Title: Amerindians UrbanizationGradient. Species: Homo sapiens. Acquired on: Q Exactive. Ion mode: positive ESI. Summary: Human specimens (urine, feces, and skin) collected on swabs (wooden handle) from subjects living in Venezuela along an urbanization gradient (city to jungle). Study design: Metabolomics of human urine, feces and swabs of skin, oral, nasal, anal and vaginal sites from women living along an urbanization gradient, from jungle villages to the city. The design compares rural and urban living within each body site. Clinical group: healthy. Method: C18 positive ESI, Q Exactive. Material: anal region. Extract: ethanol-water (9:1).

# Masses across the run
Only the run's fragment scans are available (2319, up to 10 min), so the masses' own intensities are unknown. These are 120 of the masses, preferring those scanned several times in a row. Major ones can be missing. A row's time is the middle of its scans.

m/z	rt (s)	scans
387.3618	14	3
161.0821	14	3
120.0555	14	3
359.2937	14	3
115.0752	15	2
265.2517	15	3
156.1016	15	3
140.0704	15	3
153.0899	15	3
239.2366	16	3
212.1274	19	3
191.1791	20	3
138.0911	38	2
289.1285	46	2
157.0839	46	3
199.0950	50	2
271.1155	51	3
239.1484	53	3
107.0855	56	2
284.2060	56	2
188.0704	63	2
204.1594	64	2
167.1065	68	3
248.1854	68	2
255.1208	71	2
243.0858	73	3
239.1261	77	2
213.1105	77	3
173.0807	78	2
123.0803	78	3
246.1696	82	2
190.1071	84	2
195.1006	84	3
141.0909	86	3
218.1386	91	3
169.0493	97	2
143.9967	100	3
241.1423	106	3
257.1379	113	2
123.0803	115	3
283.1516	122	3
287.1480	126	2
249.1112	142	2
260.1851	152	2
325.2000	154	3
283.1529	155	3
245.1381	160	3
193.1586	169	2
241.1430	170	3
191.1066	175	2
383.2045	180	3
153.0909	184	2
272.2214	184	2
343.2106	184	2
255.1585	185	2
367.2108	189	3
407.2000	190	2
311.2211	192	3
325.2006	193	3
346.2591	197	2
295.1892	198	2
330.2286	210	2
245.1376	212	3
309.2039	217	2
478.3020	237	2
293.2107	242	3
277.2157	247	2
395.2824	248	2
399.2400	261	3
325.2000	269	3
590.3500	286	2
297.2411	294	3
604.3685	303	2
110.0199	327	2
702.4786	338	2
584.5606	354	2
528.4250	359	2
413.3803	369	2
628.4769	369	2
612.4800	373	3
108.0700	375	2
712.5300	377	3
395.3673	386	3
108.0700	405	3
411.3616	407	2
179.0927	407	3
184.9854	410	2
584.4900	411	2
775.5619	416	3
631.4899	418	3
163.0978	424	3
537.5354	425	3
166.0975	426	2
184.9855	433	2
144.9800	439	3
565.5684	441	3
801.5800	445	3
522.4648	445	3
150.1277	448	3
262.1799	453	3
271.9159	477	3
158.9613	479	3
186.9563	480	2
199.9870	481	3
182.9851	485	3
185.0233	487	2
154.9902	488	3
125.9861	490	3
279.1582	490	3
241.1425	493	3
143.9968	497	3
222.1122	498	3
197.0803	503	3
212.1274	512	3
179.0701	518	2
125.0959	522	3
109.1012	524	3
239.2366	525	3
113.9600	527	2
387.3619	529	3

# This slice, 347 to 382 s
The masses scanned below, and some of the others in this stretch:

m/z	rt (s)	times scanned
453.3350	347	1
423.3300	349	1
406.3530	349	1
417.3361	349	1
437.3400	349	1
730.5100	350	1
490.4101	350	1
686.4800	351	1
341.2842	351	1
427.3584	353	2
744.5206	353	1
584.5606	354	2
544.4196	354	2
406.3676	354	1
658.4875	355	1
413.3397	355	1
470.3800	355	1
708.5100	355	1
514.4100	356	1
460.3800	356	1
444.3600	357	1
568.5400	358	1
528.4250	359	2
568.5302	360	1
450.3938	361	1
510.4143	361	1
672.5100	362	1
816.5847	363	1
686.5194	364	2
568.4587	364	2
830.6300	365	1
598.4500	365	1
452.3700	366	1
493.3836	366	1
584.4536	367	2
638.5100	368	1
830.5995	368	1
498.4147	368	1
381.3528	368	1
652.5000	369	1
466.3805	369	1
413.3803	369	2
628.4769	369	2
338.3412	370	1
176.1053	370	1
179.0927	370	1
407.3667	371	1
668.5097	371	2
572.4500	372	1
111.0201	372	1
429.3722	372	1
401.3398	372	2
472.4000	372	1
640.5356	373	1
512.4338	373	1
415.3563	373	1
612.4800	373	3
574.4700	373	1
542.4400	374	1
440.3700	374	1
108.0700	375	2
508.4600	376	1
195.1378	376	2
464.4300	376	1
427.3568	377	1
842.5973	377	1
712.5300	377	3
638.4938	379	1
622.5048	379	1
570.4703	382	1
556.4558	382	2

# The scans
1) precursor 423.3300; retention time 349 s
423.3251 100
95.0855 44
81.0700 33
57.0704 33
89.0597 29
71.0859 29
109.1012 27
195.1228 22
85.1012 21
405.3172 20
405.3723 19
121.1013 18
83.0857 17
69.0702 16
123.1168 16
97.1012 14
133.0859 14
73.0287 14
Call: Ranked ion formulas (unconfirmed): C22H47O7+, score 0.86. If right, neutral C22H46O7, [M+H]+. Under C22H47O7+: peaks explained: 195.1228 C8H19O5+, 123.1168 C9H15+, 109.1012 C8H13+, 97.1012 C7H13+, 95.0855 C7H11+, 89.0597 C4H9O2+, 85.1012 C6H13+, 83.0857 C6H11+, 81.0700 C6H9+, 73.0287 C3H5O2+, 71.0859 C5H11+, 69.0702 C5H9+, 57.0704 C4H9+.

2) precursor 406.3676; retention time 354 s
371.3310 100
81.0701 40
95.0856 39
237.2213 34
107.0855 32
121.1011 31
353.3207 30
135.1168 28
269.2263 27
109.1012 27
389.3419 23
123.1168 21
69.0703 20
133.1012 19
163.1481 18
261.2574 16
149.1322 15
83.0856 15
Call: C26H48NO2+; most likely C26H44O2 as [M+NH4]+. No structure assigned.
Peak formulas, by exact mass: 69.0703 = C5H9+; 81.0701 = C6H9+; 83.0856 = C6H11+; 95.0856 = C7H11+; 107.0855 = C8H11+; 109.1012 = C8H13+; 123.1168 = C9H15+; 135.1168 = C10H15+; 149.1322 = C11H17+; 163.1481 = C12H19+; 237.2213 = C16H29O+ (loss of C10H19NO); 261.2574 = C19H33+ (loss of C7H15NO2); 353.3207 = C26H41+ (loss of 2 H2O + NH3); 371.3310 = C26H43O+ (loss of H2O + NH3); 389.3419 = C26H45O2+ (loss of NH3)

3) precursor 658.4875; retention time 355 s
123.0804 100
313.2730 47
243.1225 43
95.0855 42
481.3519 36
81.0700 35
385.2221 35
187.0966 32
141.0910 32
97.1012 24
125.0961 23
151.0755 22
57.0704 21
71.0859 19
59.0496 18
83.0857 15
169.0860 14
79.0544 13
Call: C36H68NO9+; most likely C36H64O9 as [M+NH4]+. No structure assigned.
Peak formulas, by exact mass: 57.0704 = C4H9+; 59.0496 = C3H7O+; 71.0859 = C5H11+; 79.0544 = C6H7+; 81.0700 = C6H9+; 83.0857 = C6H11+; 95.0855 = C7H11+; 97.1012 = C7H13+; 141.0910 = C8H13O2+; 151.0755 = C9H11O2+; 169.0860 = C9H13O3+; 187.0966 = C9H15O4+; 243.1225 = C12H19O5+; 313.2730 = C19H37O3+; 385.2221 = C20H33O7+; 481.3519 = C28H49O6+ (loss of C8H19NO3)

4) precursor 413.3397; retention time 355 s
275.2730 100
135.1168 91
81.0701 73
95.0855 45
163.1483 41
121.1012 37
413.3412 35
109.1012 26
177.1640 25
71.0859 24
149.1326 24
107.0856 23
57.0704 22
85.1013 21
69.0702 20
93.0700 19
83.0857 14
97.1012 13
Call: Ion formula C28H45O2+; adduct and structure open.
Peak formulas, by exact mass: 57.0704 = C4H9+; 69.0702 = C5H9+; 71.0859 = C5H11+; 81.0701 = C6H9+; 83.0857 = C6H11+; 85.1013 = C6H13+; 93.0700 = C7H9+; 95.0855 = C7H11+; 97.1012 = C7H13+; 107.0856 = C8H11+; 109.1012 = C8H13+; 135.1168 = C10H15+; 149.1326 = C11H17+; 163.1483 = C12H19+; 177.1640 = C13H21+; 275.2730 = C20H35+ (loss of C8H10O2); 413.3412 = C28H45O2+ (precursor)

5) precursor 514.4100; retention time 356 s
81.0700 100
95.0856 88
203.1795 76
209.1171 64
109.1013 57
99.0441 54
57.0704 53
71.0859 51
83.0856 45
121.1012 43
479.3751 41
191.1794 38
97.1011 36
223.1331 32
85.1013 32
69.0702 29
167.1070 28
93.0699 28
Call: C29H56NO6+; most likely C29H52O6 as [M+NH4]+. No structure assigned.
Peak formulas, by exact mass: 57.0704 = C4H9+; 69.0702 = C5H9+; 71.0859 = C5H11+; 81.0700 = C6H9+; 83.0856 = C6H11+; 85.1013 = C6H13+; 93.0699 = C7H9+; 95.0856 = C7H11+; 97.1011 = C7H13+; 99.0441 = C5H7O2+; 109.1013 = C8H13+; 167.1070 = C10H15O2+; 191.1794 = C14H23+; 203.1795 = C15H23+; 209.1171 = C12H17O3+; 223.1331 = C13H19O3+; 479.3751 = C29H51O5+ (loss of H2O + NH3)

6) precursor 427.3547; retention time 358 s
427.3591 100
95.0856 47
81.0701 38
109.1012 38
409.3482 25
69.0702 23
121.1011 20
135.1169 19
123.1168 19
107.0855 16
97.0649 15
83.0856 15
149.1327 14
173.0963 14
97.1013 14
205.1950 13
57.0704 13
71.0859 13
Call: Ion formula C29H47O2+; adduct and structure open.
Peak formulas, by exact mass: 57.0704 = C4H9+; 69.0702 = C5H9+; 71.0859 = C5H11+; 81.0701 = C6H9+; 83.0856 = C6H11+; 95.0856 = C7H11+; 97.0649 = C6H9O+; 97.1013 = C7H13+; 107.0855 = C8H11+; 109.1012 = C8H13+; 123.1168 = C9H15+; 135.1169 = C10H15+; 149.1327 = C11H17+; 173.0963 = C12H13O+; 205.1950 = C15H25+; 409.3482 = C29H45O+ (loss of H2O); 427.3591 = C29H47O2+ (precursor)

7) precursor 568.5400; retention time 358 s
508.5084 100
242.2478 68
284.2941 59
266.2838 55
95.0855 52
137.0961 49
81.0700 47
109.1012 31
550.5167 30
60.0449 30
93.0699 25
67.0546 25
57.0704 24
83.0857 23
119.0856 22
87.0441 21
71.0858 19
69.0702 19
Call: Ranked ion formulas (unconfirmed): C34H70N3O3+, score 0.10. Low-mass fragments fit 119.0856 C9H11+, 109.1012 C8H13+, 95.0855 C7H11+, 93.0699 C7H9+, 87.0441 C4H7O2+, 83.0857 C6H11+, 81.0700 C6H9+, 71.0858 C5H11+, 69.0702 C5H9+, 67.0546 C5H7+, 60.0449 C2H6NO+, 57.0704 C4H9+.

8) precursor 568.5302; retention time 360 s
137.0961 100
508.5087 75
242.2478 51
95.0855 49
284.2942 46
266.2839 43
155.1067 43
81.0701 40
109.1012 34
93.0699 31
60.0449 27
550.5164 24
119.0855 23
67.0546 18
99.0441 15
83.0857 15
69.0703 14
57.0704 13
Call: C35H70NO4+; most likely C35H69NO4 as [M+H]+. No structure assigned.
Peak formulas, by exact mass: 57.0704 = C4H9+; 60.0449 = C2H6NO+; 67.0546 = C5H7+; 69.0703 = C5H9+; 81.0701 = C6H9+; 83.0857 = C6H11+; 93.0699 = C7H9+; 95.0855 = C7H11+; 99.0441 = C5H7O2+; 109.1012 = C8H13+; 119.0855 = C9H11+; 137.0961 = C9H13O+; 155.1067 = C9H15O2+; 242.2478 = C15H32NO+; 266.2839 = C18H36N+; 284.2942 = C18H38NO+; 508.5087 = C33H66NO2+ (loss of C2H4O2); 550.5164 = C35H68NO3+ (loss of H2O)

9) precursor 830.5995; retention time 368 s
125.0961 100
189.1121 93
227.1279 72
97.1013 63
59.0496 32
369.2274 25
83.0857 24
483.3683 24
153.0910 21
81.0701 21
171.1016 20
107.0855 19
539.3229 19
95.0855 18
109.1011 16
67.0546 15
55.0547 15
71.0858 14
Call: Tentative composition C45H84NO12+.
Peak formulas, by exact mass: 55.0547 = C4H7+; 59.0496 = C3H7O+; 67.0546 = C5H7+; 71.0858 = C5H11+; 81.0701 = C6H9+; 83.0857 = C6H11+; 95.0855 = C7H11+; 97.1013 = C7H13+; 107.0855 = C8H11+; 109.1011 = C8H13+; 153.0910 = C9H13O2+; 171.1016 = C9H15O3+; 189.1121 = C9H17O4+; 227.1279 = C12H19O4+; 369.2274 = C20H33O6+; 483.3683 = C28H51O6+

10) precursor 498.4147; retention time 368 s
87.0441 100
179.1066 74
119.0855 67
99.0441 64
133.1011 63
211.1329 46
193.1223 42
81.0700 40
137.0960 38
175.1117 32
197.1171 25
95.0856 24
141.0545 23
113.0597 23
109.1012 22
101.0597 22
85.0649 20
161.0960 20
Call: Ranked ion formulas (unconfirmed): C29H56NO5+, score 0.80. Under C29H56NO5+: assigned ions: 211.1329 C12H19O3+, 197.1171 C11H17O3+, 193.1223 C12H17O2+, 179.1066 C11H15O2+, 175.1117 C12H15O+, 161.0960 C11H13O+, 141.0545 C7H9O3+, 137.0960 C9H13O+, 119.0855 C9H11+, 113.0597 C6H9O2+, 109.1012 C8H13+, 101.0597 C5H9O2+, 99.0441 C5H7O2+, 95.0856 C7H11+, 87.0441 C4H7O2+, 85.0649 C5H9O+, 81.0700 C6H9+.

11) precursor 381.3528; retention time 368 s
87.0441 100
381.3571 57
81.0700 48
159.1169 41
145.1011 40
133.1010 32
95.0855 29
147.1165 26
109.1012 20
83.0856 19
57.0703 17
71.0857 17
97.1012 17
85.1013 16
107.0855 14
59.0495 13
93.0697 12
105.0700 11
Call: Low-mass fragments fit 159.1169 C12H15+, 147.1165 C11H15+, 145.1011 C11H13+, 109.1012 C8H13+, 107.0855 C8H11+, 105.0700 C8H9+, 97.1012 C7H13+, 95.0855 C7H11+, 93.0697 C7H9+, 87.0441 C4H7O2+, 85.1013 C6H13+, 83.0856 C6H11+, 81.0700 C6H9+, 71.0857 C5H11+, 59.0495 C3H7O+, 57.0703 C4H9+.

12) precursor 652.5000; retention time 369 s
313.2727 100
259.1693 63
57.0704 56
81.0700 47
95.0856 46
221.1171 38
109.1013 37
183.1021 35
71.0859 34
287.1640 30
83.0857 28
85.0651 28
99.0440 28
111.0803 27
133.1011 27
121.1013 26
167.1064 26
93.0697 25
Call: Ranked ion formulas (unconfirmed): C34H70NO10+, score 0.21. Low-mass fragments fit 109.1013 C8H13+, 95.0856 C7H11+, 93.0697 C7H9+, 85.0651 C5H9O+, 83.0857 C6H11+, 81.0700 C6H9+, 71.0859 C5H11+, 57.0704 C4H9+.

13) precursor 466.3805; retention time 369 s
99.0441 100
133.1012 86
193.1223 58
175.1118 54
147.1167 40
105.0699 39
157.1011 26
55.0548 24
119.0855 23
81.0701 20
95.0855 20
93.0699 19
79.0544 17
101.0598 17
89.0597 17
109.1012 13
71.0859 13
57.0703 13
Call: Low-mass fragments fit 157.1011 C12H13+, 147.1167 C11H15+, 119.0855 C9H11+, 109.1012 C8H13+, 105.0699 C8H9+, 95.0855 C7H11+, 93.0699 C7H9+, 89.0597 C4H9O2+, 81.0701 C6H9+, 79.0544 C6H7+, 71.0859 C5H11+, 57.0703 C4H9+, 55.0548 C4H7+.

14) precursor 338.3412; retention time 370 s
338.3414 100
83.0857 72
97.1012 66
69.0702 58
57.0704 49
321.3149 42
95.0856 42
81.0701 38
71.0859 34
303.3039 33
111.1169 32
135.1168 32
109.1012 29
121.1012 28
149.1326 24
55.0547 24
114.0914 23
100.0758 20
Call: C22H44NO+; most likely C22H43NO as [M+H]+. No structure assigned.
Peak formulas, by exact mass: 55.0547 = C4H7+; 57.0704 = C4H9+; 69.0702 = C5H9+; 71.0859 = C5H11+; 81.0701 = C6H9+; 83.0857 = C6H11+; 95.0856 = C7H11+; 97.1012 = C7H13+; 100.0758 = C5H10NO+; 109.1012 = C8H13+; 111.1169 = C8H15+; 114.0914 = C6H12NO+; 135.1168 = C10H15+; 149.1326 = C11H17+; 303.3039 = C22H39+ (loss of H2O + NH3); 321.3149 = C22H41O+ (loss of NH3); 338.3414 = C22H44NO+ (precursor)

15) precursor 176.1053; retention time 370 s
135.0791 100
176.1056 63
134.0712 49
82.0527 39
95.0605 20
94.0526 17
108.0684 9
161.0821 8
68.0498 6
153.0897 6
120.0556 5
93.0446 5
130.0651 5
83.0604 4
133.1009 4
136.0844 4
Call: Low-mass fragments fit 68.0498 C4H6N+.

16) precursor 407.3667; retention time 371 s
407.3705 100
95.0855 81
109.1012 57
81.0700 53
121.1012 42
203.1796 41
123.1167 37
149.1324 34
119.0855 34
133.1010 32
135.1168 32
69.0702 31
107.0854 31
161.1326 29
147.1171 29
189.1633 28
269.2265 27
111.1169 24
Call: Ranked ion formulas (unconfirmed): C30H47+, score 0.84. Under C30H47+: assigned product ions: 269.2265 C20H29+, 203.1796 C15H23+, 189.1633 C14H21+, 161.1326 C12H17+, 149.1324 C11H17+, 147.1171 C11H15+, 135.1168 C10H15+, 123.1167 C9H15+, 119.0855 C9H11+, 111.1169 C8H15+, 109.1012 C8H13+, 107.0854 C8H11+, 95.0855 C7H11+, 81.0700 C6H9+, 69.0702 C5H9+.

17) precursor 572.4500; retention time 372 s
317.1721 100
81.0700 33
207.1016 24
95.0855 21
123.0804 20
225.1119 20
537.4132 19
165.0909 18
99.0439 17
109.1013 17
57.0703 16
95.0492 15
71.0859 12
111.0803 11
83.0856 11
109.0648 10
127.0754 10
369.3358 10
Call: C32H62NO7+; most likely C32H58O7 as [M+NH4]+. No structure assigned. This scan alone may not settle the call.
Peak formulas, by exact mass: 57.0703 = C4H9+; 71.0859 = C5H11+; 81.0700 = C6H9+; 83.0856 = C6H11+; 95.0492 = C6H7O+; 95.0855 = C7H11+; 99.0439 = C5H7O2+; 109.0648 = C7H9O+; 109.1013 = C8H13+; 111.0803 = C7H11O+; 127.0754 = C7H11O2+; 165.0909 = C10H13O2+; 207.1016 = C12H15O3+; 225.1119 = C12H17O4+; 369.3358 = C23H45O3+; 537.4132 = C32H57O6+ (loss of H2O + NH3)

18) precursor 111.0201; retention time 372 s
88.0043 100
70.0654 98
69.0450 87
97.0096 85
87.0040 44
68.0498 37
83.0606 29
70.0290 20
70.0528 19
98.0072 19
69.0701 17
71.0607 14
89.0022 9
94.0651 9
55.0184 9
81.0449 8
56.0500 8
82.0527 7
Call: Low-mass fragments fit 55.0184 C3H3O+.

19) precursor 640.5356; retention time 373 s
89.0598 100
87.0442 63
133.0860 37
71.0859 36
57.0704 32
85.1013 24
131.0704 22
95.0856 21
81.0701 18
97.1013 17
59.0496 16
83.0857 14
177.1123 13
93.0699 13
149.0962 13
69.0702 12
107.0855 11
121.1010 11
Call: C34H74NO9+; most likely C34H70O9 as [M+NH4]+. No structure assigned. This scan alone may not settle the call.
Peak formulas, by exact mass: 57.0704 = C4H9+; 59.0496 = C3H7O+; 69.0702 = C5H9+; 71.0859 = C5H11+; 81.0701 = C6H9+; 83.0857 = C6H11+; 85.1013 = C6H13+; 87.0442 = C4H7O2+; 93.0699 = C7H9+; 95.0856 = C7H11+; 97.1013 = C7H13+; 107.0855 = C8H11+; 131.0704 = C6H11O3+; 149.0962 = C10H13O+
Possible structures for C34H70O9 [M+NH4]+ (probability): CCCCCCCCCCCCOCC(C)OCC(C)OCC(C)OCC(C)OCC(C)OCC(C)OCCOCCO: 0.11; CCCCCCCCCCOCC(C)OCC(C)OCC(C)OCC(C)OCC(C)OCC(C)OCC(C)OCC(C)O (in silico): 0.04; CCCCCCCCCCCCCOCC(C)OCC(C)OCC(C)OCC(C)OCC(C)OCCOCCOCCO: 0.04; not listed: 0.81

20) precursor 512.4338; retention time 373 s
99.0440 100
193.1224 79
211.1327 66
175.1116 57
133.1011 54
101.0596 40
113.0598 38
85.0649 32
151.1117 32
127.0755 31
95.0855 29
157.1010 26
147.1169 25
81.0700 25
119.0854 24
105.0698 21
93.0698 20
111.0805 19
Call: C30H58NO5+; most likely C30H54O5 as [M+NH4]+. No structure assigned.
Peak formulas, by exact mass: 81.0700 = C6H9+; 85.0649 = C5H9O+; 93.0698 = C7H9+; 95.0855 = C7H11+; 99.0440 = C5H7O2+; 101.0596 = C5H9O2+; 105.0698 = C8H9+; 111.0805 = C7H11O+; 113.0598 = C6H9O2+; 119.0854 = C9H11+; 127.0755 = C7H11O2+; 147.1169 = C11H15+; 151.1117 = C10H15O+; 157.1010 = C12H13+; 175.1116 = C12H15O+; 193.1224 = C12H17O2+; 211.1327 = C12H19O3+

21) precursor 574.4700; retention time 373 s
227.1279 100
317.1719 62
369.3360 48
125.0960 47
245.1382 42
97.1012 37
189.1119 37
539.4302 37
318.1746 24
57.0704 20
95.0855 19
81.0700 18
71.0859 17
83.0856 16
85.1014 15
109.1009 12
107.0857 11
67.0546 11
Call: Tentative composition C32H64NO7+.
Peak formulas, by exact mass: 57.0704 = C4H9+; 67.0546 = C5H7+; 71.0859 = C5H11+; 81.0700 = C6H9+; 83.0856 = C6H11+; 85.1014 = C6H13+; 95.0855 = C7H11+; 97.1012 = C7H13+; 107.0857 = C8H11+; 109.1009 = C8H13+; 189.1119 = C9H17O4+; 227.1279 = C12H19O4+; 245.1382 = C12H21O5+; 369.3360 = C23H45O3+; 539.4302 = C32H59O6+ (loss of H2O + NH3)

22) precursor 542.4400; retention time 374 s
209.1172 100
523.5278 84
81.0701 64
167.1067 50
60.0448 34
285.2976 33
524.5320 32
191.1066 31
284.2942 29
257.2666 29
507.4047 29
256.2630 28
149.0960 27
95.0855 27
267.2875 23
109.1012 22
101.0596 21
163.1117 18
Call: Tentative composition C31H60NO6+. This scan alone may not settle the call.
Peak formulas, by exact mass: 81.0701 = C6H9+; 95.0855 = C7H11+; 101.0596 = C5H9O2+; 109.1012 = C8H13+; 149.0960 = C10H13O+; 163.1117 = C11H15O+; 167.1067 = C10H15O2+; 191.1066 = C12H15O2+; 209.1172 = C12H17O3+; 256.2630 = C16H34NO+; 284.2942 = C18H38NO+; 507.4047 = C31H55O5+ (loss of H2O + NH3)

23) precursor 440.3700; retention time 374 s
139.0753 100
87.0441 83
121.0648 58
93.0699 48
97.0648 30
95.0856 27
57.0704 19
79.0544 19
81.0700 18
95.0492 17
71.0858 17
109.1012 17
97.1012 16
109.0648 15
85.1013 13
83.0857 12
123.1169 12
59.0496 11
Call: Low-mass fragments fit 123.1169 C9H15+, 109.1012 C8H13+, 97.1012 C7H13+, 95.0856 C7H11+, 93.0699 C7H9+, 87.0441 C4H7O2+, 85.1013 C6H13+, 83.0857 C6H11+, 81.0700 C6H9+, 79.0544 C6H7+, 71.0858 C5H11+, 59.0496 C3H7O+, 57.0704 C4H9+.

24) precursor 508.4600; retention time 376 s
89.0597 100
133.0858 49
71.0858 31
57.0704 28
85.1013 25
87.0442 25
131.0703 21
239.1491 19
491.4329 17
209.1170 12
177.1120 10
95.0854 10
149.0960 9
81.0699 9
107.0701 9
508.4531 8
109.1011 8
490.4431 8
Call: C28H62NO6+; most likely C28H58O6 as [M+NH4]+. No structure assigned. Class: Organooxygen compounds.
Peak formulas, by exact mass: 57.0704 = C4H9+; 71.0858 = C5H11+; 81.0699 = C6H9+; 85.1013 = C6H13+; 87.0442 = C4H7O2+; 95.0854 = C7H11+; 107.0701 = C4H11O3+; 109.1011 = C8H13+; 131.0703 = C6H11O3+; 149.0960 = C10H13O+; 239.1491 = C10H23O6+; 491.4329 = C28H59O6+ (loss of NH3); 508.4531 = C28H62NO6+ (precursor)
Possible structures for C28H58O6 [M+NH4]+ (probability): 2-[2-[2-[2-(2-octadecoxyethoxy)ethoxy]ethoxy]ethoxy]ethanol, CCCCCCCCCCCCCCCCCCOCCOCCOCCOCCOCCO: 0.49; not listed: 0.51

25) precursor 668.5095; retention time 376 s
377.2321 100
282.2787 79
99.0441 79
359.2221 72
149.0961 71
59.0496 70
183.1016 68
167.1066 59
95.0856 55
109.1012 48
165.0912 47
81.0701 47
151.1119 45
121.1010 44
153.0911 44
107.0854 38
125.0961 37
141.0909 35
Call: Tentative composition C38H70NO8+.
Peak formulas, by exact mass: 59.0496 = C3H7O+; 81.0701 = C6H9+; 95.0856 = C7H11+; 99.0441 = C5H7O2+; 107.0854 = C8H11+; 109.1012 = C8H13+; 141.0909 = C8H13O2+; 149.0961 = C10H13O+; 151.1119 = C10H15O+; 153.0911 = C9H13O2+; 165.0912 = C10H13O2+; 167.1066 = C10H15O2+; 183.1016 = C10H15O3+; 282.2787 = C18H36NO+; 359.2221 = C22H31O4+

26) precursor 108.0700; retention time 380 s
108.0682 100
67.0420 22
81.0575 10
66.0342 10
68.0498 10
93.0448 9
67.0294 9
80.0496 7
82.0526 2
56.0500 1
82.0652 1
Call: Low-mass fragments fit 93.0448 C5H5N2+, 80.0496 C5H6N+, 68.0498 C4H6N+, 67.0294 C3H3N2+, 66.0342 C4H4N+.

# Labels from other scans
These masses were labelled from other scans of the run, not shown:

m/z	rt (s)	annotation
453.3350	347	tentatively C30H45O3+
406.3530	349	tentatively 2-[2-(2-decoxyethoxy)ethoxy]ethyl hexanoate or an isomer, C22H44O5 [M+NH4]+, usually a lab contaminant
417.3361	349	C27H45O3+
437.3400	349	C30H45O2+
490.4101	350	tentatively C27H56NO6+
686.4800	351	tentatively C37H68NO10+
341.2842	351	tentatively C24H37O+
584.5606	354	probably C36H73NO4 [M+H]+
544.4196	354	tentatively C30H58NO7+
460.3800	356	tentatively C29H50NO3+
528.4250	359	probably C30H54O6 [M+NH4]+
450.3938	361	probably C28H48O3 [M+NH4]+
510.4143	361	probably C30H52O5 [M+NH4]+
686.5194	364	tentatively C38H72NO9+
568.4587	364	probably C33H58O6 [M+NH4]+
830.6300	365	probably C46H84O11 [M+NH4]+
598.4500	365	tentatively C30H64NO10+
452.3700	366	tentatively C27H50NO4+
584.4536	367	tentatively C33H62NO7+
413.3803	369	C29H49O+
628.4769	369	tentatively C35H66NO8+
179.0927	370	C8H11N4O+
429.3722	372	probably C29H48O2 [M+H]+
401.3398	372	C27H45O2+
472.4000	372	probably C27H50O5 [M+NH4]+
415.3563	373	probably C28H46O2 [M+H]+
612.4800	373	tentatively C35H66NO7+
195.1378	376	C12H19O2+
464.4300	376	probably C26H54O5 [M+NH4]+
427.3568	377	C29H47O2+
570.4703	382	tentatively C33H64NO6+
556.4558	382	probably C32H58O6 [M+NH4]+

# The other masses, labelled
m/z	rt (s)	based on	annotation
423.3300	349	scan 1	unknown
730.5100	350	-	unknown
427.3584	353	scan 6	C29H47O2+
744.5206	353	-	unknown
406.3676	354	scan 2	probably C26H44O2 [M+NH4]+
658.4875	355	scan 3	probably C36H64O9 [M+NH4]+
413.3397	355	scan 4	C28H45O2+
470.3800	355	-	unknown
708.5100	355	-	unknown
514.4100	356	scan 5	probably C29H52O6 [M+NH4]+
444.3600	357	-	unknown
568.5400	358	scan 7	unknown
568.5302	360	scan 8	probably C35H69NO4 [M+H]+
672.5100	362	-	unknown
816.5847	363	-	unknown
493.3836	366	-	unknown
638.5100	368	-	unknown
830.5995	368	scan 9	tentatively C45H84NO12+
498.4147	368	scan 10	unknown
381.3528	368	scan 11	unknown
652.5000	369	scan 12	unknown
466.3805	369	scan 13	unknown
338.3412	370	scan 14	probably C22H43NO [M+H]+
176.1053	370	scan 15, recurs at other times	unknown (perhaps background, or a peak's tail)
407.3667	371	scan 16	unknown
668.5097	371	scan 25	tentatively C38H70NO8+
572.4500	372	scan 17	probably C32H58O7 [M+NH4]+
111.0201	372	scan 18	unknown
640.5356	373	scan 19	probably C34H70O9 [M+NH4]+
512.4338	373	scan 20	probably C30H54O5 [M+NH4]+
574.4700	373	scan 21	tentatively C32H64NO7+
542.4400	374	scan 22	tentatively C31H60NO6+
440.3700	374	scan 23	unknown
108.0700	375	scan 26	unknown
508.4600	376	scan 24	probably C28H58O6 [M+NH4]+
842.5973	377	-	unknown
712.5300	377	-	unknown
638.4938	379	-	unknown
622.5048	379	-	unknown